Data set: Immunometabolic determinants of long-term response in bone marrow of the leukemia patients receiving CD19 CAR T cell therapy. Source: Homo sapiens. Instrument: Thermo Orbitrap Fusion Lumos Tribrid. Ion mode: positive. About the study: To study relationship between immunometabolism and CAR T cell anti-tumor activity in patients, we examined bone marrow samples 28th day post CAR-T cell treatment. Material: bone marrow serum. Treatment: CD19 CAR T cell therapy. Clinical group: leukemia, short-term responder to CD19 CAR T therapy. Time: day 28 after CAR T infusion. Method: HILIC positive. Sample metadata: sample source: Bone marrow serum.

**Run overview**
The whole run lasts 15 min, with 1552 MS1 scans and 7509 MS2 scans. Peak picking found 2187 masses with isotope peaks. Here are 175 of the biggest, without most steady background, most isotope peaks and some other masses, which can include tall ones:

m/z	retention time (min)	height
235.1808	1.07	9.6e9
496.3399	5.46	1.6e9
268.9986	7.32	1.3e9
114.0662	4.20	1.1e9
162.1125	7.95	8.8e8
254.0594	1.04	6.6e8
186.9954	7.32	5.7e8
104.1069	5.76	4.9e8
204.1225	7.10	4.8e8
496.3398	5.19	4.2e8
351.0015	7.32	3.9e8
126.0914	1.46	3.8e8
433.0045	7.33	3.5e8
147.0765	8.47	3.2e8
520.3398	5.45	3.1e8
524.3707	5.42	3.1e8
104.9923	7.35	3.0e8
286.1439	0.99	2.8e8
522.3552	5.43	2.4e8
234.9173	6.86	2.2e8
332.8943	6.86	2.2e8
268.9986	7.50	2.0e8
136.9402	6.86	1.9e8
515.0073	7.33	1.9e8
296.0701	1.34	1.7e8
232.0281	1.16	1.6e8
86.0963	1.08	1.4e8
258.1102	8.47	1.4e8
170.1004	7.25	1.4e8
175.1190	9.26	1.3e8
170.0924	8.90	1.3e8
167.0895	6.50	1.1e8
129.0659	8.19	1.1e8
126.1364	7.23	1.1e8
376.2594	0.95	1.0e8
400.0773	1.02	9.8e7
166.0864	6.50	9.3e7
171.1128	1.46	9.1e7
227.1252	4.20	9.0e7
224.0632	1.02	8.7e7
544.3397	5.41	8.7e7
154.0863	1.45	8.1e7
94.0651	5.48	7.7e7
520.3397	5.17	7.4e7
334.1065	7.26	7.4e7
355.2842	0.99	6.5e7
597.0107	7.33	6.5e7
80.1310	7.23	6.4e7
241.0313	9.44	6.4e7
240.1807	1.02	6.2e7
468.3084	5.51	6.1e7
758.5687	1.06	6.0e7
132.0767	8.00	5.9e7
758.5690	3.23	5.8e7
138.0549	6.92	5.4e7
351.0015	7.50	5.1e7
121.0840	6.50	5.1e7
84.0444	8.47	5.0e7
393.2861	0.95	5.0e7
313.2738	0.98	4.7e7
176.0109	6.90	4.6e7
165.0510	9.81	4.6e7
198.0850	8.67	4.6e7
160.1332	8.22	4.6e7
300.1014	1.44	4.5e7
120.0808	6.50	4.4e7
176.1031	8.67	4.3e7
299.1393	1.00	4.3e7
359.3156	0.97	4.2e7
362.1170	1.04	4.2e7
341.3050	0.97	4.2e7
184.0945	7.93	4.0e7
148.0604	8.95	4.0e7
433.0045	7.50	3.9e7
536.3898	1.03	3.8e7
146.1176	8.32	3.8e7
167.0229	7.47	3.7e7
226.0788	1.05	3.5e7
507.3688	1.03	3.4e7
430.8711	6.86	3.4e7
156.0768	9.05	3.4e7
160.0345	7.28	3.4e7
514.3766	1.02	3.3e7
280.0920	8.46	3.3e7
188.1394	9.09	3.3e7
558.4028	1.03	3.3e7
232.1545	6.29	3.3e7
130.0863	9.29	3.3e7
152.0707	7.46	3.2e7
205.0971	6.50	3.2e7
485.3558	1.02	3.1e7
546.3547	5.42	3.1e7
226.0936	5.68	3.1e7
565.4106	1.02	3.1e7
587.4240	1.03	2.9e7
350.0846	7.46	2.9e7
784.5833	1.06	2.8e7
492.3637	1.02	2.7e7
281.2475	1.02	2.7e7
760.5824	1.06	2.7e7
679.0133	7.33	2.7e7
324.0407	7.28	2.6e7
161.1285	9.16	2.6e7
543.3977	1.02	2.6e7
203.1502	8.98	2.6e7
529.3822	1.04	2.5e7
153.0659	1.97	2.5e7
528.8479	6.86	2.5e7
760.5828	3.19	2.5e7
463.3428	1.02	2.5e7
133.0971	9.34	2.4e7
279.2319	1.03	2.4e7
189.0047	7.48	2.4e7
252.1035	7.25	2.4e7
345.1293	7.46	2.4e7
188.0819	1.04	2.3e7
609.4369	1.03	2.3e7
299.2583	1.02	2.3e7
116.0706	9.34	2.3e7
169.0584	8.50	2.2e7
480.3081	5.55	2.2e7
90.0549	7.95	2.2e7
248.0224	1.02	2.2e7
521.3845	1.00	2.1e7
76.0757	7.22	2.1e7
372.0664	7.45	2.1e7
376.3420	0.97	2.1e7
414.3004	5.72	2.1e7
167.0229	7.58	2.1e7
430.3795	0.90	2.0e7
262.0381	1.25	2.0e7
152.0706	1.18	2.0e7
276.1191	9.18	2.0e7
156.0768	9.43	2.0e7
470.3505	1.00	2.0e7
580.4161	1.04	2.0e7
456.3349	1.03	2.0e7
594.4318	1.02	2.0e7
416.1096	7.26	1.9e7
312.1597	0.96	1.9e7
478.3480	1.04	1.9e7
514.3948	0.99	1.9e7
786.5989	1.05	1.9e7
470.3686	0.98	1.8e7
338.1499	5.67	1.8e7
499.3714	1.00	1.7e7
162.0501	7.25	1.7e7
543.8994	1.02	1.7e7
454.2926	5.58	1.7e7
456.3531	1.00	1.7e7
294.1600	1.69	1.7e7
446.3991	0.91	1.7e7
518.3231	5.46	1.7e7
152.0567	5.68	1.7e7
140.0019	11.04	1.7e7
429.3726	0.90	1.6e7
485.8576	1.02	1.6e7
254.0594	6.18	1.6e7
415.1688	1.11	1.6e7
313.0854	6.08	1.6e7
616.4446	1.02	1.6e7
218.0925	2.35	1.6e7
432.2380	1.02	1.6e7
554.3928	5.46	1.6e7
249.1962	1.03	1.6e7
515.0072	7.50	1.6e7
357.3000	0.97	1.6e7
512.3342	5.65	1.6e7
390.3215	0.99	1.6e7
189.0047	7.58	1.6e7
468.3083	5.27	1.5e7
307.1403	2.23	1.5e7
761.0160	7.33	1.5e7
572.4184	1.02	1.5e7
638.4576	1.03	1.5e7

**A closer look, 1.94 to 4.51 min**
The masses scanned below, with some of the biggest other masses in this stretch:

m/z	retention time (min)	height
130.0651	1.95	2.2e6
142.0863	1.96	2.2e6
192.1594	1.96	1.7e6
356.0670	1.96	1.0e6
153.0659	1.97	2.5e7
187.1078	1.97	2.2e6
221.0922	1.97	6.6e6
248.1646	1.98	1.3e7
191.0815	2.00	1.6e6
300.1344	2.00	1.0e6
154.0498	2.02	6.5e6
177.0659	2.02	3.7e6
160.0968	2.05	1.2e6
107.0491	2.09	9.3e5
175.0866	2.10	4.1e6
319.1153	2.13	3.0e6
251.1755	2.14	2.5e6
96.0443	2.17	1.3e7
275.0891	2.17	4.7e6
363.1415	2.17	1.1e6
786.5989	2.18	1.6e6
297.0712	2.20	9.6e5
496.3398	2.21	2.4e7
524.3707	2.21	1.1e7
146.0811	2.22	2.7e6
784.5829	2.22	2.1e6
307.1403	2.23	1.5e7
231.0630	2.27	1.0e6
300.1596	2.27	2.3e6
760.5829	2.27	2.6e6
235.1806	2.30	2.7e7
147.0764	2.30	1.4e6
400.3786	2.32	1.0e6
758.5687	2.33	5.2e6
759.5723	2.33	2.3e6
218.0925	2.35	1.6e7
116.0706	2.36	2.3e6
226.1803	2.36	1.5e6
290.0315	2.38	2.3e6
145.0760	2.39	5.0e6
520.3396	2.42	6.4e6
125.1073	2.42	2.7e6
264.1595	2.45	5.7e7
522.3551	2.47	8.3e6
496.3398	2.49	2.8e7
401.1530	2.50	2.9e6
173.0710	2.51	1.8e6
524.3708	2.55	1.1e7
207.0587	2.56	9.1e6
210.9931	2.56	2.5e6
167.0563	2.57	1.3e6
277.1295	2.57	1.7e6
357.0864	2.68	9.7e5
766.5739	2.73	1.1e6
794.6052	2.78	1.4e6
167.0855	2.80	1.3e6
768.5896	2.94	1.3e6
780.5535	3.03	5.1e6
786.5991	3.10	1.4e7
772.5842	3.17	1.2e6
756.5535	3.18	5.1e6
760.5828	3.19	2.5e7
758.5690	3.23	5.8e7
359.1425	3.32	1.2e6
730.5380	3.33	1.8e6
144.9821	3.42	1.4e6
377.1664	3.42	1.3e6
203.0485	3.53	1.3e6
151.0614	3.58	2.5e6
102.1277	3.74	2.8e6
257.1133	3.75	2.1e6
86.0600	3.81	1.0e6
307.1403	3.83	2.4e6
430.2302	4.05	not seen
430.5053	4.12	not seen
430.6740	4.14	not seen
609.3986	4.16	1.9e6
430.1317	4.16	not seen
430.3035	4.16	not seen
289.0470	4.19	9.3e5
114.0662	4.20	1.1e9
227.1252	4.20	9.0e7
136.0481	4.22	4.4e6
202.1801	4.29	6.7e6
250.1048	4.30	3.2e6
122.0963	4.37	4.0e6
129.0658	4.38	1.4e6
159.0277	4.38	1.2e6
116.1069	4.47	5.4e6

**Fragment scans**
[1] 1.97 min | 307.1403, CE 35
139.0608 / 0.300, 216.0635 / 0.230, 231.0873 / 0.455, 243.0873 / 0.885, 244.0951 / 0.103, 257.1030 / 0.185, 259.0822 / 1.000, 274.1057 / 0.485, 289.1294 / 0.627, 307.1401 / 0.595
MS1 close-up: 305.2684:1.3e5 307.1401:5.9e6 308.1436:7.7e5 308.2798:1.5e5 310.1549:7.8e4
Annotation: Ion C14H19N4O4+, likely [M+H]+ of C14H18N4O4; structure open. (p = 0.99). Class: Phenol ethers.
Candidates for C14H18N4O4 [M+H]+, with the chance of each:
  Trimethoprim impurity c, COc1cc(C(O)c2cnc(N)nc2N)cc(OC)c1OC (18%)
  COc1cc(OC)c(C(O)c2cnc(N)nc2N)cc1OC (in silico) (11%)
  none of these (71%)
Peak assignments:
  139.0608: C5H7N4O+
  216.0635: C10H8N4O2+•
  231.0873: C11H11N4O2+
  243.0873: C12H11N4O2+
  257.1030: C13H13N4O2+
  259.0822: C12H11N4O3+
  274.1057: C13H14N4O3+•
  289.1294: C14H17N4O3+
  307.1401: C14H19N4O4+ (precursor)

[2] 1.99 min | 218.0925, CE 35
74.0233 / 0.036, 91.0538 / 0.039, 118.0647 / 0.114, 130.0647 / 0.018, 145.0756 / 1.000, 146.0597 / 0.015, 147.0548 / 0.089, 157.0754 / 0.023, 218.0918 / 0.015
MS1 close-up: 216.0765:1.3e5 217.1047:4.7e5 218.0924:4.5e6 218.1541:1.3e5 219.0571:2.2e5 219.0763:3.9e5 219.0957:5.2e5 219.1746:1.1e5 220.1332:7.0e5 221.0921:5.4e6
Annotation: Ion C11H12N3O2+, likely [M+H]+ of C11H11N3O2; structure open. (p = 0.86).
Peak assignments:
  118.0647: C8H8N+
  145.0756: C9H9N2+
  147.0548: C8H7N2O+
  218.0918: C11H12N3O2+ (precursor)

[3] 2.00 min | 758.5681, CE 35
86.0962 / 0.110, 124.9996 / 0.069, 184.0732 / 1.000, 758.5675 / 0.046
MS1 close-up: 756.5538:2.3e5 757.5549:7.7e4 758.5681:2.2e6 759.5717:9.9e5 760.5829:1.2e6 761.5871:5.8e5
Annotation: Lipid PC 34:2 (C42H80NO8P, [M+H]+); chains and positions are not fixed. (p = 0.97).
Peak assignments:
  86.0962: C5H12N+
  124.9996: C2H6O4P+
  184.0732: C5H15NO4P+
  758.5675: C42H81NO8P+ (precursor)

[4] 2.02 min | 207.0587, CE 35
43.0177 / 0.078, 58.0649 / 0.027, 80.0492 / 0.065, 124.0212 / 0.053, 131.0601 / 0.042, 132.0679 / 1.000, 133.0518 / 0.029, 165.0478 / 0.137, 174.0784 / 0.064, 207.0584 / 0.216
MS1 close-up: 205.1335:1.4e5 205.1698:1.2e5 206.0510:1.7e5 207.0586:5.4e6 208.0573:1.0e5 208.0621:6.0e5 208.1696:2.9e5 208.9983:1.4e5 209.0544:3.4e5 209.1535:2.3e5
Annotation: Ion C10H11N2OS+, likely [M+H]+ of C10H10N2OS; structure open. (p = 0.96).
Peak assignments:
  43.0177: C2H3O+
  80.0492: C5H6N+
  124.0212: C6H6NS+
  131.0601: C8H7N2+
  132.0679: C8H8N2+•
  165.0478: C8H9N2S+
  207.0584: C10H11N2OS+ (precursor)

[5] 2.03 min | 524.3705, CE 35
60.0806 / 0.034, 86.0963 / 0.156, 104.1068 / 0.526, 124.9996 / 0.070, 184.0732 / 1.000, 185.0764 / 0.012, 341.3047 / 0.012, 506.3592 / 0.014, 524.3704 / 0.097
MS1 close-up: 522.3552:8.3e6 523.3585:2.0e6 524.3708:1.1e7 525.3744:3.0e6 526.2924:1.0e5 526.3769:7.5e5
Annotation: Fragments are those of a lysophosphatidylcholine. Mass fits LPC 18:0, C26H54NO7P, as [M+H]+.
Peak assignments:
  86.0963: C5H12N+
  104.1068: C5H14NO+
  124.9996: C2H6O4P+
  184.0732: C5H15NO4P+
  524.3704: C26H55NO7P+ (precursor)

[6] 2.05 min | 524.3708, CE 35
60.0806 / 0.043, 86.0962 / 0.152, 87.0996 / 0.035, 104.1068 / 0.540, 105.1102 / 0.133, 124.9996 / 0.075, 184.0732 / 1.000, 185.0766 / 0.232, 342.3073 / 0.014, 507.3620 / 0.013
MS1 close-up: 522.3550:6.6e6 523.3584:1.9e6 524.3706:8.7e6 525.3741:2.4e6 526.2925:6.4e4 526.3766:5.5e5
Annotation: [M+H]+ of LPC 18:0, C26H54NO7P (rule-based lipid annotation).
Peak assignments:
  60.0806: C3H10N+
  86.0962: C5H12N+
  104.1068: C5H14NO+
  124.9996: C2H6O4P+
  184.0732: C5H15NO4P+

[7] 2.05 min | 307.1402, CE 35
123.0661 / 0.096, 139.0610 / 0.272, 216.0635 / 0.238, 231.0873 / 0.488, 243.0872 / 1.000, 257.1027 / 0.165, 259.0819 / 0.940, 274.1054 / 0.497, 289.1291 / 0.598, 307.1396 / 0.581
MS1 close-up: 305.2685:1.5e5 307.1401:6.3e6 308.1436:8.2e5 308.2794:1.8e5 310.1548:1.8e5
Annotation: Ion C14H19N4O4+, likely [M+H]+ of C14H18N4O4; structure open. (p = 0.99). Class: Phenol ethers.
Candidates for C14H18N4O4 [M+H]+, with the chance of each:
  Trimethoprim impurity c, COc1cc(C(O)c2cnc(N)nc2N)cc(OC)c1OC (18%)
  COc1cc(OC)c(C(O)c2cnc(N)nc2N)cc1OC (in silico) (11%)
  none of these (71%)
Peak assignments:
  123.0661: C5H7N4+
  139.0610: C5H7N4O+
  216.0635: C10H8N4O2+•
  231.0873: C11H11N4O2+
  243.0872: C12H11N4O2+
  257.1027: C13H13N4O2+
  259.0819: C12H11N4O3+
  274.1054: C13H14N4O3+•
  289.1291: C14H17N4O3+
  307.1396: C14H19N4O4+ (precursor)

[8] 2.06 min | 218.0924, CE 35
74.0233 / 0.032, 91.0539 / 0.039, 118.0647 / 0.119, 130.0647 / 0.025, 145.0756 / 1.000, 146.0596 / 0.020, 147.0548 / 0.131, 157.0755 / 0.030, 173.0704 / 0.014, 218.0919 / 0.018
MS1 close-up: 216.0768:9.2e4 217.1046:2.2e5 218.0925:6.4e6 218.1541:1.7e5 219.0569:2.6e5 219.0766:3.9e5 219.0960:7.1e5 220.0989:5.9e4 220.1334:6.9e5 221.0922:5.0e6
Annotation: Ion C11H12N3O2+, likely [M+H]+ of C11H11N3O2; structure open. (p = 0.86).
Peak assignments:
  118.0647: C8H8N+
  145.0756: C9H9N2+
  147.0548: C8H7N2O+
  218.0919: C11H12N3O2+ (precursor)

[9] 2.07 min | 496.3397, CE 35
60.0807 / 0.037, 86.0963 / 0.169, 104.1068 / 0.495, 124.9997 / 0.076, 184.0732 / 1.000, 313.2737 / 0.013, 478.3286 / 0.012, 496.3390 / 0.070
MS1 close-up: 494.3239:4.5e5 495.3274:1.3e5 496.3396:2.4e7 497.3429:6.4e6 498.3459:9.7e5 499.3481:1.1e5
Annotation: LPC 16:0, C24H50NO7P, [M+H]+; lysophosphatidylcholine by its class-specific fragments.
Peak assignments:
  86.0963: C5H12N+
  104.1068: C5H14NO+
  124.9997: C2H6O4P+
  184.0732: C5H15NO4P+
  496.3390: C24H51NO7P+ (precursor)

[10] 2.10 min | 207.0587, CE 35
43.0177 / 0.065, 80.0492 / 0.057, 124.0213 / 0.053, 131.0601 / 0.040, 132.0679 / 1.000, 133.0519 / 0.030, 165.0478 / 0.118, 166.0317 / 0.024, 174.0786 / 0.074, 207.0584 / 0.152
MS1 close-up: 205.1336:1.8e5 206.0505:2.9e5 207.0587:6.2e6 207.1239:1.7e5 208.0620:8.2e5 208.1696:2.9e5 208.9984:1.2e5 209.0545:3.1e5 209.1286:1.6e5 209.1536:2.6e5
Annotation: Ion C10H11N2OS+, likely [M+H]+ of C10H10N2OS; structure open. (p = 0.96).
Peak assignments:
  43.0177: C2H3O+
  80.0492: C5H6N+
  124.0213: C6H6NS+
  132.0679: C8H8N2+•
  165.0478: C8H9N2S+
  207.0584: C10H11N2OS+ (precursor)

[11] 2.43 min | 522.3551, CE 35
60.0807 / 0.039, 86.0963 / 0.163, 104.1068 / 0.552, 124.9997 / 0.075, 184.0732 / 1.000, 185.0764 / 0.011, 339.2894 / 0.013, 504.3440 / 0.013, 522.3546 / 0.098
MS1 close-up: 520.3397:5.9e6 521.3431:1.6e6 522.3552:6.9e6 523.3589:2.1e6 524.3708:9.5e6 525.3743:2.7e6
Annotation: Level 3: LPC 18:1 | C26H52NO7P | [M+H]+.
Peak assignments:
  86.0963: C5H12N+
  104.1068: C5H14NO+
  124.9997: C2H6O4P+
  184.0732: C5H15NO4P+
  522.3546: C26H53NO7P+ (precursor)

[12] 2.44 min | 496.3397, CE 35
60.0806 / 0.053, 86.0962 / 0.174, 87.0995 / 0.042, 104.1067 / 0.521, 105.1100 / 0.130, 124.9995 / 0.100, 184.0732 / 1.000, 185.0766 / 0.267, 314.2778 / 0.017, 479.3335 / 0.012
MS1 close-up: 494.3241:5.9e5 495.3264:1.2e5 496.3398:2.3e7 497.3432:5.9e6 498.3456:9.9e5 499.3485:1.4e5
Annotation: [M+H]+ of LPC 16:0, C24H50NO7P (rule-based lipid annotation).
Peak assignments:
  60.0806: C3H10N+
  86.0962: C5H12N+
  104.1067: C5H14NO+
  124.9995: C2H6O4P+
  184.0732: C5H15NO4P+

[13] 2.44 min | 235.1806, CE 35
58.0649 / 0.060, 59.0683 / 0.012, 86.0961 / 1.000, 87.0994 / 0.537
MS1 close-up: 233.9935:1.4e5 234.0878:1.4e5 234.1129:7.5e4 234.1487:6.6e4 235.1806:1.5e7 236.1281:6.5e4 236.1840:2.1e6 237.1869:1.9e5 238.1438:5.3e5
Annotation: Ion C14H23N2O+, likely [M+H]+ of C14H22N2O; structure open. (p = 0.99). Class: Benzene and substituted derivatives.
Peak assignments:
  58.0649: C3H8N+
  86.0961: C5H12N+

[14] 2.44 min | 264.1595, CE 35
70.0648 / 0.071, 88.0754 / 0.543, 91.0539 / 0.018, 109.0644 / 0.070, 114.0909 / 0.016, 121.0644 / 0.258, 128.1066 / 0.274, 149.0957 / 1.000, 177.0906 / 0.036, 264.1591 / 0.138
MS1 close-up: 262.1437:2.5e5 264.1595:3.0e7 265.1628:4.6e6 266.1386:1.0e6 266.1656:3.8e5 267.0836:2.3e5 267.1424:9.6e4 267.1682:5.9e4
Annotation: The ion is C15H22NO3+. (p = 1.00). Class: Organooxygen compounds.
Peak assignments:
  70.0648: C4H8N+
  88.0754: C4H10NO+
  109.0644: C7H9O+
  121.0644: C8H9O+
  128.1066: C7H14NO+
  149.0957: C10H13O+
  264.1591: C15H22NO3+ (precursor)

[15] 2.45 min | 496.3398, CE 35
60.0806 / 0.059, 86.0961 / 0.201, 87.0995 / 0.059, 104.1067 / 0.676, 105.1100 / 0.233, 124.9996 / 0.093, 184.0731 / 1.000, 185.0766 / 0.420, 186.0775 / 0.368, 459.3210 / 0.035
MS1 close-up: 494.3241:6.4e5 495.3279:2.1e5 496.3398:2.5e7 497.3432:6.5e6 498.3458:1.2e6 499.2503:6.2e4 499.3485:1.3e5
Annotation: LPC 16:0, C24H50NO7P, [M+H]+; lysophosphatidylcholine by its class-specific fragments.
Peak assignments:
  60.0806: C3H10N+
  86.0961: C5H12N+
  104.1067: C5H14NO+
  124.9996: C2H6O4P+
  184.0731: C5H15NO4P+

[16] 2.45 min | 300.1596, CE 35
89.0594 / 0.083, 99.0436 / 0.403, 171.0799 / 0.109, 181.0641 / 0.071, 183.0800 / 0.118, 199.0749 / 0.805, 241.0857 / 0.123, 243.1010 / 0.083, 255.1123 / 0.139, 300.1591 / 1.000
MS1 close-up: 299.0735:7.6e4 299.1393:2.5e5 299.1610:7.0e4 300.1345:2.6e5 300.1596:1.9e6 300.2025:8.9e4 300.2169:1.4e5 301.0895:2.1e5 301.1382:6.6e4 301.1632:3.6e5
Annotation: The ion is C18H22NO3+. (p = 1.00). Class: Morphinans.
Peak assignments:
  99.0436: C5H7O2+
  171.0799: C12H11O+
  181.0641: C13H9O+
  183.0800: C13H11O+
  199.0749: C13H11O2+
  241.0857: C15H13O3+
  243.1010: C15H15O3+
  300.1591: C18H22NO3+ (precursor)

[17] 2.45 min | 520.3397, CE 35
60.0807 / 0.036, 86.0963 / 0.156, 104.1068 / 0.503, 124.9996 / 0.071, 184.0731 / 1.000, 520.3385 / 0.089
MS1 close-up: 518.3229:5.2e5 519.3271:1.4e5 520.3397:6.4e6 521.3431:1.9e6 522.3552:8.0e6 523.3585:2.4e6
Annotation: Lipid: LPC 18:2 (C26H50NO7P, [M+H]+).
Peak assignments:
  86.0963: C5H12N+
  104.1068: C5H14NO+
  124.9996: C2H6O4P+
  184.0731: C5H15NO4P+
  520.3385: C26H51NO7P+ (precursor)

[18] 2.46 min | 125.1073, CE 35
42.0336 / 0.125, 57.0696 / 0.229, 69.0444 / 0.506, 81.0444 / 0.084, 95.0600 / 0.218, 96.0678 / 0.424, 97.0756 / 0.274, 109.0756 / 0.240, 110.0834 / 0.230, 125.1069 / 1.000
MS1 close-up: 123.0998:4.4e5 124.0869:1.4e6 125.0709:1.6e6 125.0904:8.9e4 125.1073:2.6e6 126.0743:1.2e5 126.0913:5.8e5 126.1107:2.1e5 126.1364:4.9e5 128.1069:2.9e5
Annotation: The ion is C7H13N2+. (p = 1.00). Class: Azoles.
Peak assignments:
  42.0336: C2H4N+
  57.0696: C4H9+
  69.0444: C3H5N2+
  81.0444: C4H5N2+
  95.0600: C5H7N2+
  97.0756: C5H9N2+
  109.0756: C6H9N2+
  125.1069: C7H13N2+ (precursor)

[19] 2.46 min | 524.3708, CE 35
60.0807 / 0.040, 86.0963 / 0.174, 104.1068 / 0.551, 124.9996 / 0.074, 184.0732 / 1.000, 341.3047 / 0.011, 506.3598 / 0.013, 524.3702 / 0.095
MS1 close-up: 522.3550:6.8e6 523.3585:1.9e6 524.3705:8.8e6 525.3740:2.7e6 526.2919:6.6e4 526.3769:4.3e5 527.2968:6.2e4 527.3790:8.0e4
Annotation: Fragments are those of a lysophosphatidylcholine. Mass fits LPC 18:0, C26H54NO7P, as [M+H]+.
Peak assignments:
  86.0963: C5H12N+
  104.1068: C5H14NO+
  124.9996: C2H6O4P+
  184.0732: C5H15NO4P+
  524.3702: C26H55NO7P+ (precursor)

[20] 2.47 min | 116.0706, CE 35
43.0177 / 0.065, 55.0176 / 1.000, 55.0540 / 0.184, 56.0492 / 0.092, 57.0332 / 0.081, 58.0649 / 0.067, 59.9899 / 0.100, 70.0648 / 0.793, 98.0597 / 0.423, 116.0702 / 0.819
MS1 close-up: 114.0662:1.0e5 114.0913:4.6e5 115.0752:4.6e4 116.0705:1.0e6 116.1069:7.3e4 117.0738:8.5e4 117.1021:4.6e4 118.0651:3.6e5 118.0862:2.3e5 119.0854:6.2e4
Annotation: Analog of 1-(2-Hydroxyethyl)pyrrolidin-2-one (O=C1CCCN1CCO); mass difference -14.0157, -CH2. Formula C5H9NO2, [M+H]+. Reads as one CH2 fewer (demethylated form or lower homolog). The formula is firmer than the structure.
Peak assignments:
  55.0176: C3H3O+
  55.0540: C4H7+
  56.0492: C3H6N+
  70.0648: C4H8N+
  98.0597: C5H8NO+
  116.0702: C5H10NO2+ (precursor)

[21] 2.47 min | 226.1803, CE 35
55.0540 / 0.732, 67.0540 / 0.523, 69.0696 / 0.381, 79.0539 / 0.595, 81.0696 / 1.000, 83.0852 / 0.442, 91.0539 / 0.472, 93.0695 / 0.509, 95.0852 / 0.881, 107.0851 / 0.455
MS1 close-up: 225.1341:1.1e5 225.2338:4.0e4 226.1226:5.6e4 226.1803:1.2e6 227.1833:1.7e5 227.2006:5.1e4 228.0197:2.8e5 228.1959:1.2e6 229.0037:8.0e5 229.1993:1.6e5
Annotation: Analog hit: FA 13:1;O2 | [M+H-H2O]+ | delta -0.9840 | +HN -O. That gives C13H24NO2+. The formula is firmer than the structure.
Peak assignments:
  55.0540: C4H7+
  67.0540: C5H7+
  69.0696: C5H9+
  79.0539: C6H7+
  81.0696: C6H9+
  83.0852: C6H11+
  93.0695: C7H9+
  95.0852: C7H11+
  107.0851: C8H11+

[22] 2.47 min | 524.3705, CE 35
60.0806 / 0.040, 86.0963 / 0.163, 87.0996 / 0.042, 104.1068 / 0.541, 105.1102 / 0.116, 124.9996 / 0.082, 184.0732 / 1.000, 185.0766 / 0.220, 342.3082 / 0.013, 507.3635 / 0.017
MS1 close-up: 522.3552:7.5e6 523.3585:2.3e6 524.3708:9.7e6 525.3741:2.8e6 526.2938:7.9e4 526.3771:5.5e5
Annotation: Level 3: LPC 18:0 | C26H54NO7P | [M+H]+.
Peak assignments:
  60.0806: C3H10N+
  86.0963: C5H12N+
  104.1068: C5H14NO+
  124.9996: C2H6O4P+
  184.0732: C5H15NO4P+

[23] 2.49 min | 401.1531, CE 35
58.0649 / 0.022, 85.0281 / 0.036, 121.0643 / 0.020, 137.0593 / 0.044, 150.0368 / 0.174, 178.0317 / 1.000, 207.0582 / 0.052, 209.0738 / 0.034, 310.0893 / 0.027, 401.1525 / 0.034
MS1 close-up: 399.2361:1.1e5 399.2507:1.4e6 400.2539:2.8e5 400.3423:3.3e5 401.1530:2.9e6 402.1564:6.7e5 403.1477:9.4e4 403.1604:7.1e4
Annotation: [M+H]+ of C21H24N2O4S; best candidate, uncertain: N-Desmethyl Diltiazem, CNCCN1C(=O)C(OC(C)=O)C(c2ccc(OC)cc2)Sc2ccccc21. (p = 0.66). Class: Benzothiazepines.
Candidates for C21H24N2O4S [M+H]+, with the chance of each:
  N-Desmethyl Diltiazem, CNCCN1C(=O)C(OC(C)=O)C(c2ccc(OC)cc2)Sc2ccccc21 (66%)
  none of these (34%)
Peak assignments:
  137.0593: C8H9O2+
  150.0368: C8H8NS+
  178.0317: C9H8NOS+
  207.0582: C10H11N2OS+
  401.1525: C21H25N2O4S+ (precursor)

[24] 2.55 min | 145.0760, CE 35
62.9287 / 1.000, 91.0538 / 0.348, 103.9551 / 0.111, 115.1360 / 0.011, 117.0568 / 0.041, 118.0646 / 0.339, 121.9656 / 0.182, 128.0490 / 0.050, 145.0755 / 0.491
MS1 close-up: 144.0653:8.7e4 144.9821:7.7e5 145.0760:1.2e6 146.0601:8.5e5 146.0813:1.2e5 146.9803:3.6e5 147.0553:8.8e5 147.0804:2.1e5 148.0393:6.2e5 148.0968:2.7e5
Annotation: This mass peaks at the same time as that of scan 2, which has this ion among its fragments, so it may be a piece formed before the scan. Without that clue: Ion C9H9N2+, likely [M+H]+ of C9H8N2; structure open. Much of the strong signal is not assigned to this ion.

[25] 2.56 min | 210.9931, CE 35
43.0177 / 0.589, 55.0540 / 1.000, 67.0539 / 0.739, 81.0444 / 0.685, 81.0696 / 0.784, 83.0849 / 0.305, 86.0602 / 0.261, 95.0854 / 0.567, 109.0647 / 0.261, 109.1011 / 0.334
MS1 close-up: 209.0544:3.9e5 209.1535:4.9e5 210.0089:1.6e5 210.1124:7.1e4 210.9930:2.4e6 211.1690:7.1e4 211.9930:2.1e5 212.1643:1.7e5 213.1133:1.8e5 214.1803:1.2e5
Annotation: No formula scored well. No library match.

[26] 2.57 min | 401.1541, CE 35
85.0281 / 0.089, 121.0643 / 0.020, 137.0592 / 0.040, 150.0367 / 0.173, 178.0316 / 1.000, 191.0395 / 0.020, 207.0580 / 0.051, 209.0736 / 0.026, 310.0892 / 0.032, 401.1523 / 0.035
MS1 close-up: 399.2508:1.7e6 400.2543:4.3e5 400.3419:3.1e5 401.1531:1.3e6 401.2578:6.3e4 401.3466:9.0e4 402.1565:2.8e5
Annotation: [M+H]+ of C21H24N2O4S; best candidate, uncertain: N-Desmethyl Diltiazem, CNCCN1C(=O)C(OC(C)=O)C(c2ccc(OC)cc2)Sc2ccccc21. (p = 0.66). Class: Benzothiazepines.
Candidates for C21H24N2O4S [M+H]+, with the chance of each:
  N-Desmethyl Diltiazem, CNCCN1C(=O)C(OC(C)=O)C(c2ccc(OC)cc2)Sc2ccccc21 (66%)
  none of these (34%)
Peak assignments:
  85.0281: C4H5O2+
  137.0592: C8H9O2+
  150.0367: C8H8NS+
  178.0316: C9H8NOS+
  207.0580: C10H11N2OS+
  401.1523: C21H25N2O4S+ (precursor)

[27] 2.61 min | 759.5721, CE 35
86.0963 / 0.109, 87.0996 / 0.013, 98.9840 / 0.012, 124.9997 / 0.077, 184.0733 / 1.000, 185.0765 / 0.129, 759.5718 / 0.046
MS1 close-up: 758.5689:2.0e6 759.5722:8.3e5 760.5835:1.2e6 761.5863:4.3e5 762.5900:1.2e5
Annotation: Tentatively the lipid PC 34:2 (C42H80NO8P, [M+H]+). The selected precursor is its M+1 isotope peak. (p = 0.50)

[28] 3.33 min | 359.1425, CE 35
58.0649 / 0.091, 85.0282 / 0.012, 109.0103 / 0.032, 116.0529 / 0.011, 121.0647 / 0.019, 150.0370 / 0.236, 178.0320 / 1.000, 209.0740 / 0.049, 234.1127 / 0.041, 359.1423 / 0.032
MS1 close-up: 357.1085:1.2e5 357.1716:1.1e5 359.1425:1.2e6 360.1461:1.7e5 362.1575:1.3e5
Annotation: [M+H]+ of C19H22N2O3S; a weak lead is Deacetyl-O-demethyldiltiazem, CN(C)CCN1C(=O)C(O)C(c2ccc(O)cc2)Sc2ccccc21 or something close to it. (p = 0.52). Class: Benzothiazepines.
Candidates for C19H22N2O3S [M+H]+, with the chance of each:
  Deacetyl-O-demethyldiltiazem, CN(C)CCN1C(=O)C(O)C(c2ccc(O)cc2)Sc2ccccc21 (30%)
  CNCCN1C(=O)C(O)C(c2ccc(OC)cc2)Sc2ccccc21 (10%)
  none of these (60%)
Peak assignments:
  58.0649: C3H8N+
  150.0370: C8H8NS+
  178.0320: C9H8NOS+
  209.0740: C10H13N2OS+
  234.1127: C13H16NO3+
  359.1423: C19H23N2O3S+ (precursor)

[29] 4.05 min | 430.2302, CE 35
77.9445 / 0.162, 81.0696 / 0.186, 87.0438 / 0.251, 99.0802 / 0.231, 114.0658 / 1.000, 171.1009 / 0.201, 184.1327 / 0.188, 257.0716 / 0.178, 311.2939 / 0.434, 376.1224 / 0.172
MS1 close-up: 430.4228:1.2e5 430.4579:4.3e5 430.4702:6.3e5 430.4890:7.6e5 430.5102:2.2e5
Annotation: By mass alone: 171.1009 C9H15O3+, 114.0658 C4H8N3O+, 99.0802 C6H11O+, 87.0438 C4H7O2+, 81.0696 C6H9+. No formula scored well. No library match.

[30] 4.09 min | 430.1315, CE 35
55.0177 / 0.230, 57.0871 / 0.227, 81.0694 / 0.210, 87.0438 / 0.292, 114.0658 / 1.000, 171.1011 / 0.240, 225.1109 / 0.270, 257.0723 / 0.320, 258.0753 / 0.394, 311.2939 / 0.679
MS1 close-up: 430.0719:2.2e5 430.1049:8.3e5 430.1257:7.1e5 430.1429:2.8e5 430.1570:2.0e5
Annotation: By mass alone: 171.1011 C9H15O3+, 114.0658 C4H8N3O+, 87.0438 C4H7O2+, 81.0694 C6H9+, 55.0177 C3H3O+. No formula scored well. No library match.

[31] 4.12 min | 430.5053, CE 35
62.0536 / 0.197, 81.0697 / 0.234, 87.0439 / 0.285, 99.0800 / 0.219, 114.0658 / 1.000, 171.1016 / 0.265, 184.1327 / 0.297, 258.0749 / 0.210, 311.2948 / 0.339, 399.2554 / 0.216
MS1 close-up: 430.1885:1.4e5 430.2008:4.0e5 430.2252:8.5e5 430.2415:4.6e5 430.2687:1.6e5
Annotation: By mass alone: 114.0658 C4H8N3O+, 99.0800 C6H11O+, 87.0439 C4H7O2+, 81.0697 C6H9+. No formula scored well. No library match.

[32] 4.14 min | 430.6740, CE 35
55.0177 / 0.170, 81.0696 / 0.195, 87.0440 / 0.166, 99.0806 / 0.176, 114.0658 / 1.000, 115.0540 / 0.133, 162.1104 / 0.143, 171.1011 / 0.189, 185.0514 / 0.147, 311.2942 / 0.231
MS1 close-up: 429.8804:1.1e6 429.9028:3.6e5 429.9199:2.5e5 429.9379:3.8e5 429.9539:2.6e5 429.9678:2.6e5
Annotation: By mass alone: 171.1011 C9H15O3+, 115.0540 C9H7+, 114.0658 C4H8N3O+, 87.0440 C4H7O2+, 81.0696 C6H9+, 55.0177 C3H3O+. No formula scored well. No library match.

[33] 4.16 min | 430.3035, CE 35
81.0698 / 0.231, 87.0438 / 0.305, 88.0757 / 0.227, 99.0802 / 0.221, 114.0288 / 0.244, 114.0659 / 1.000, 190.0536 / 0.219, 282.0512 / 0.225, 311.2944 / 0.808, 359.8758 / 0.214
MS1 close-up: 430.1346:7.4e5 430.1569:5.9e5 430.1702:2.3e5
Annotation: By mass alone: 114.0659 C4H8N3O+, 99.0802 C6H11O+, 88.0757 C4H10NO+, 87.0438 C4H7O2+, 81.0698 C6H9+. No formula scored well. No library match.

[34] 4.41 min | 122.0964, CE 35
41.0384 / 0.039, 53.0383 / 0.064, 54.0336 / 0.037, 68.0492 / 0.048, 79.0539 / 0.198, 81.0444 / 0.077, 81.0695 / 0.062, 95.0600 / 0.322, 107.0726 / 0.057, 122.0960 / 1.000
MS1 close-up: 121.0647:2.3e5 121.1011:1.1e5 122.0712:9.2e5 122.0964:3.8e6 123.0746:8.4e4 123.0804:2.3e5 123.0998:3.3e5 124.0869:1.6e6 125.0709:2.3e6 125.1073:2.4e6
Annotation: Ion C8H12N+, likely [M+H]+ of C8H11N; structure open. (p = 0.98). Class: Pyridines and derivatives.
Candidates for C8H11N [M+H]+, with the chance of each:
  2,4,6-Trimethylpyridine, Cc1cc(C)nc(C)c1 (38%)
  2,3,6-trimethylpyridine, Cc1ccc(C)c(C)n1 (15%)
  none of these (47%)
Peak assignments:
  41.0384: C3H5+
  53.0383: C4H5+
  54.0336: C3H4N+
  68.0492: C4H6N+
  79.0539: C6H7+
  81.0695: C6H9+
  107.0726: C7H9N+•
  122.0960: C8H12N+ (precursor)

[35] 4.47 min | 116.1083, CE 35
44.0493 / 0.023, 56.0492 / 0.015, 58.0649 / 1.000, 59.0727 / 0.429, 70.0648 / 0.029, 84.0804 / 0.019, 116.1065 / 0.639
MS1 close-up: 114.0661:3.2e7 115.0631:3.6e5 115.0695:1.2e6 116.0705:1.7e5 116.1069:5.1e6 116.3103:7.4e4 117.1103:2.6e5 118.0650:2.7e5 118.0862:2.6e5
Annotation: The ion is C6H14NO+. (p = 0.91).
Peak assignments:
  58.0649: C3H8N+
  116.1065: C6H14NO+ (precursor)

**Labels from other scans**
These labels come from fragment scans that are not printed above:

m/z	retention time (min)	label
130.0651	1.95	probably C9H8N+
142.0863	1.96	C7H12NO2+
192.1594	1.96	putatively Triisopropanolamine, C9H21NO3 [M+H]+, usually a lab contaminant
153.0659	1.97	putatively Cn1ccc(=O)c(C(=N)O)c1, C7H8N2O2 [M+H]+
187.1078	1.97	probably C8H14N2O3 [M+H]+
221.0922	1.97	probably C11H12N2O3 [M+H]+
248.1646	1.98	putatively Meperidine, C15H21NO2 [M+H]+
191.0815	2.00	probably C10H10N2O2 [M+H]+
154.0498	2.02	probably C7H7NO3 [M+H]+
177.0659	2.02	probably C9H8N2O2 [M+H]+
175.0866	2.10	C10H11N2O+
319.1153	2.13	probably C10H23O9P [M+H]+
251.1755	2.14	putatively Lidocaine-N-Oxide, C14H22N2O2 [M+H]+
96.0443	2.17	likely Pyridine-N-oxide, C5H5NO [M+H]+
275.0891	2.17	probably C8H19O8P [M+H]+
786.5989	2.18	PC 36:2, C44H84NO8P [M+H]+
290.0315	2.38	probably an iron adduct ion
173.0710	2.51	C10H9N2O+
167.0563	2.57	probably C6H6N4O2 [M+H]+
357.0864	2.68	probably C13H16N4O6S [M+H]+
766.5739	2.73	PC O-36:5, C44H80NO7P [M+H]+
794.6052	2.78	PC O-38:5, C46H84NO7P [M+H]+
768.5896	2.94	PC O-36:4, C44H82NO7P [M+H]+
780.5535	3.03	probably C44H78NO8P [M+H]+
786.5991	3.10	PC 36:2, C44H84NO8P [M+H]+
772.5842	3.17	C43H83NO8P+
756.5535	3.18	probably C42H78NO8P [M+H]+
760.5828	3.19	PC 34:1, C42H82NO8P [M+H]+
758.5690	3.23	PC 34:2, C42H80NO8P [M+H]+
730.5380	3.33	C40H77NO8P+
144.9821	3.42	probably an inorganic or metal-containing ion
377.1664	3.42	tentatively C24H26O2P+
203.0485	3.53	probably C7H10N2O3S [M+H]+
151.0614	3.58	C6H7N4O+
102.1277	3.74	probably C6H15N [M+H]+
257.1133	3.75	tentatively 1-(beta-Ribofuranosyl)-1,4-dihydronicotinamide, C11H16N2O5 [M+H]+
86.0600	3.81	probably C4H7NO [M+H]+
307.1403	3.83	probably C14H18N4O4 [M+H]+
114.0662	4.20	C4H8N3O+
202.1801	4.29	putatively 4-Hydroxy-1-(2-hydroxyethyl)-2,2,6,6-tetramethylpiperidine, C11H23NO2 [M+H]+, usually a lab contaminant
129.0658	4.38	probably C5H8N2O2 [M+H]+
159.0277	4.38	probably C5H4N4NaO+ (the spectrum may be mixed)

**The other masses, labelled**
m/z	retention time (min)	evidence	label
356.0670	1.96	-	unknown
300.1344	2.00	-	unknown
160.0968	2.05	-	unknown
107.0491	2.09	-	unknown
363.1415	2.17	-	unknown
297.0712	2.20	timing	probably [M+Na]+ of the molecule that gives 275.0891 (C8H19O8P)
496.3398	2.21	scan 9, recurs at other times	LPC 16:0, C24H50NO7P [M+H]+ (perhaps background, or a peak's tail)
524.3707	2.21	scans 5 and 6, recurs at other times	LPC 18:0, C26H54NO7P [M+H]+ (perhaps background, or a peak's tail)
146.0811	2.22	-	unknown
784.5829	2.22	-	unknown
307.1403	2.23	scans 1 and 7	probably C14H18N4O4 [M+H]+
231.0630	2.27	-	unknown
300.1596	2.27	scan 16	C18H22NO3+
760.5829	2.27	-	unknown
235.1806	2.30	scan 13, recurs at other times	probably C14H22N2O [M+H]+ (perhaps background, or a peak's tail)
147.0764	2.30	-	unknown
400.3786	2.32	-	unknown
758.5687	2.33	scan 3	PC 34:2, C42H80NO8P [M+H]+
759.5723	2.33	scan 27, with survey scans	probably an isotope peak of 758.5687
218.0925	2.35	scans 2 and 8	probably C11H11N3O2 [M+H]+
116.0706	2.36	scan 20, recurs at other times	probably C5H9NO2 [M+H]+ (perhaps background, or a peak's tail)
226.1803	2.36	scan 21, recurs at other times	C13H24NO2+ (perhaps background, or a peak's tail)
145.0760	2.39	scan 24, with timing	C9H9N2+, probably an in-source fragment of the molecule that gives 218.0925 (C11H11N3O2)
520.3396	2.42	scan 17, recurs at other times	LPC 18:2, C26H50NO7P [M+H]+ (perhaps background, or a peak's tail)
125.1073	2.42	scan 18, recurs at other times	C7H13N2+ (perhaps background, or a peak's tail)
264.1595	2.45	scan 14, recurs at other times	C15H22NO3+ (perhaps background, or a peak's tail)
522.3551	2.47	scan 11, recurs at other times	LPC 18:1, C26H52NO7P [M+H]+ (perhaps background, or a peak's tail)
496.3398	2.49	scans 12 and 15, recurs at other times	LPC 16:0, C24H50NO7P [M+H]+ (perhaps background, or a peak's tail)
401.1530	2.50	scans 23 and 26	tentatively N-Desmethyl Diltiazem, C21H24N2O4S [M+H]+
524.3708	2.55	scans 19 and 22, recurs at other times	LPC 18:0, C26H54NO7P [M+H]+ (perhaps background, or a peak's tail)
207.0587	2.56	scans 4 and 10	probably C10H10N2OS [M+H]+
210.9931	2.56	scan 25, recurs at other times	unknown (perhaps background, or a peak's tail)
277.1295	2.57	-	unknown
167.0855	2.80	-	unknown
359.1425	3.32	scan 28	tentatively Deacetyl-O-demethyldiltiazem or an isomer, C19H22N2O3S [M+H]+
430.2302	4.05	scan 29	unknown
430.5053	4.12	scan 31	unknown
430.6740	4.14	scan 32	unknown
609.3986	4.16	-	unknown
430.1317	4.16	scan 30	unknown
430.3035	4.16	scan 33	unknown
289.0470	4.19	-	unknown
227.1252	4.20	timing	probably [2M+H]+ of the molecule that gives 114.0662 (C4H7N3O)
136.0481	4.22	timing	probably [M+Na]+ of the molecule that gives 114.0662 (C4H7N3O)
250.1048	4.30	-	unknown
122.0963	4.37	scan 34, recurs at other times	probably C8H11N [M+H]+ (perhaps background, or a peak's tail)
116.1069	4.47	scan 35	C6H14NO+

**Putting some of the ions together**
- At 2.17 min, 2 masses probably come from one molecule, C8H19O8P: 275.0891 [M+H]+ and 297.0712 [M+Na]+.
- At 2.35 min, 2 masses probably come from one molecule, C11H11N3O2: 218.0925 [M+H]+ and 145.0760 fragment.
- At 4.20 min, 3 masses probably come from one molecule, C4H7N3O: 114.0662 [M+H]+, 136.0481 [M+Na]+ and 227.1252 [2M+H]+.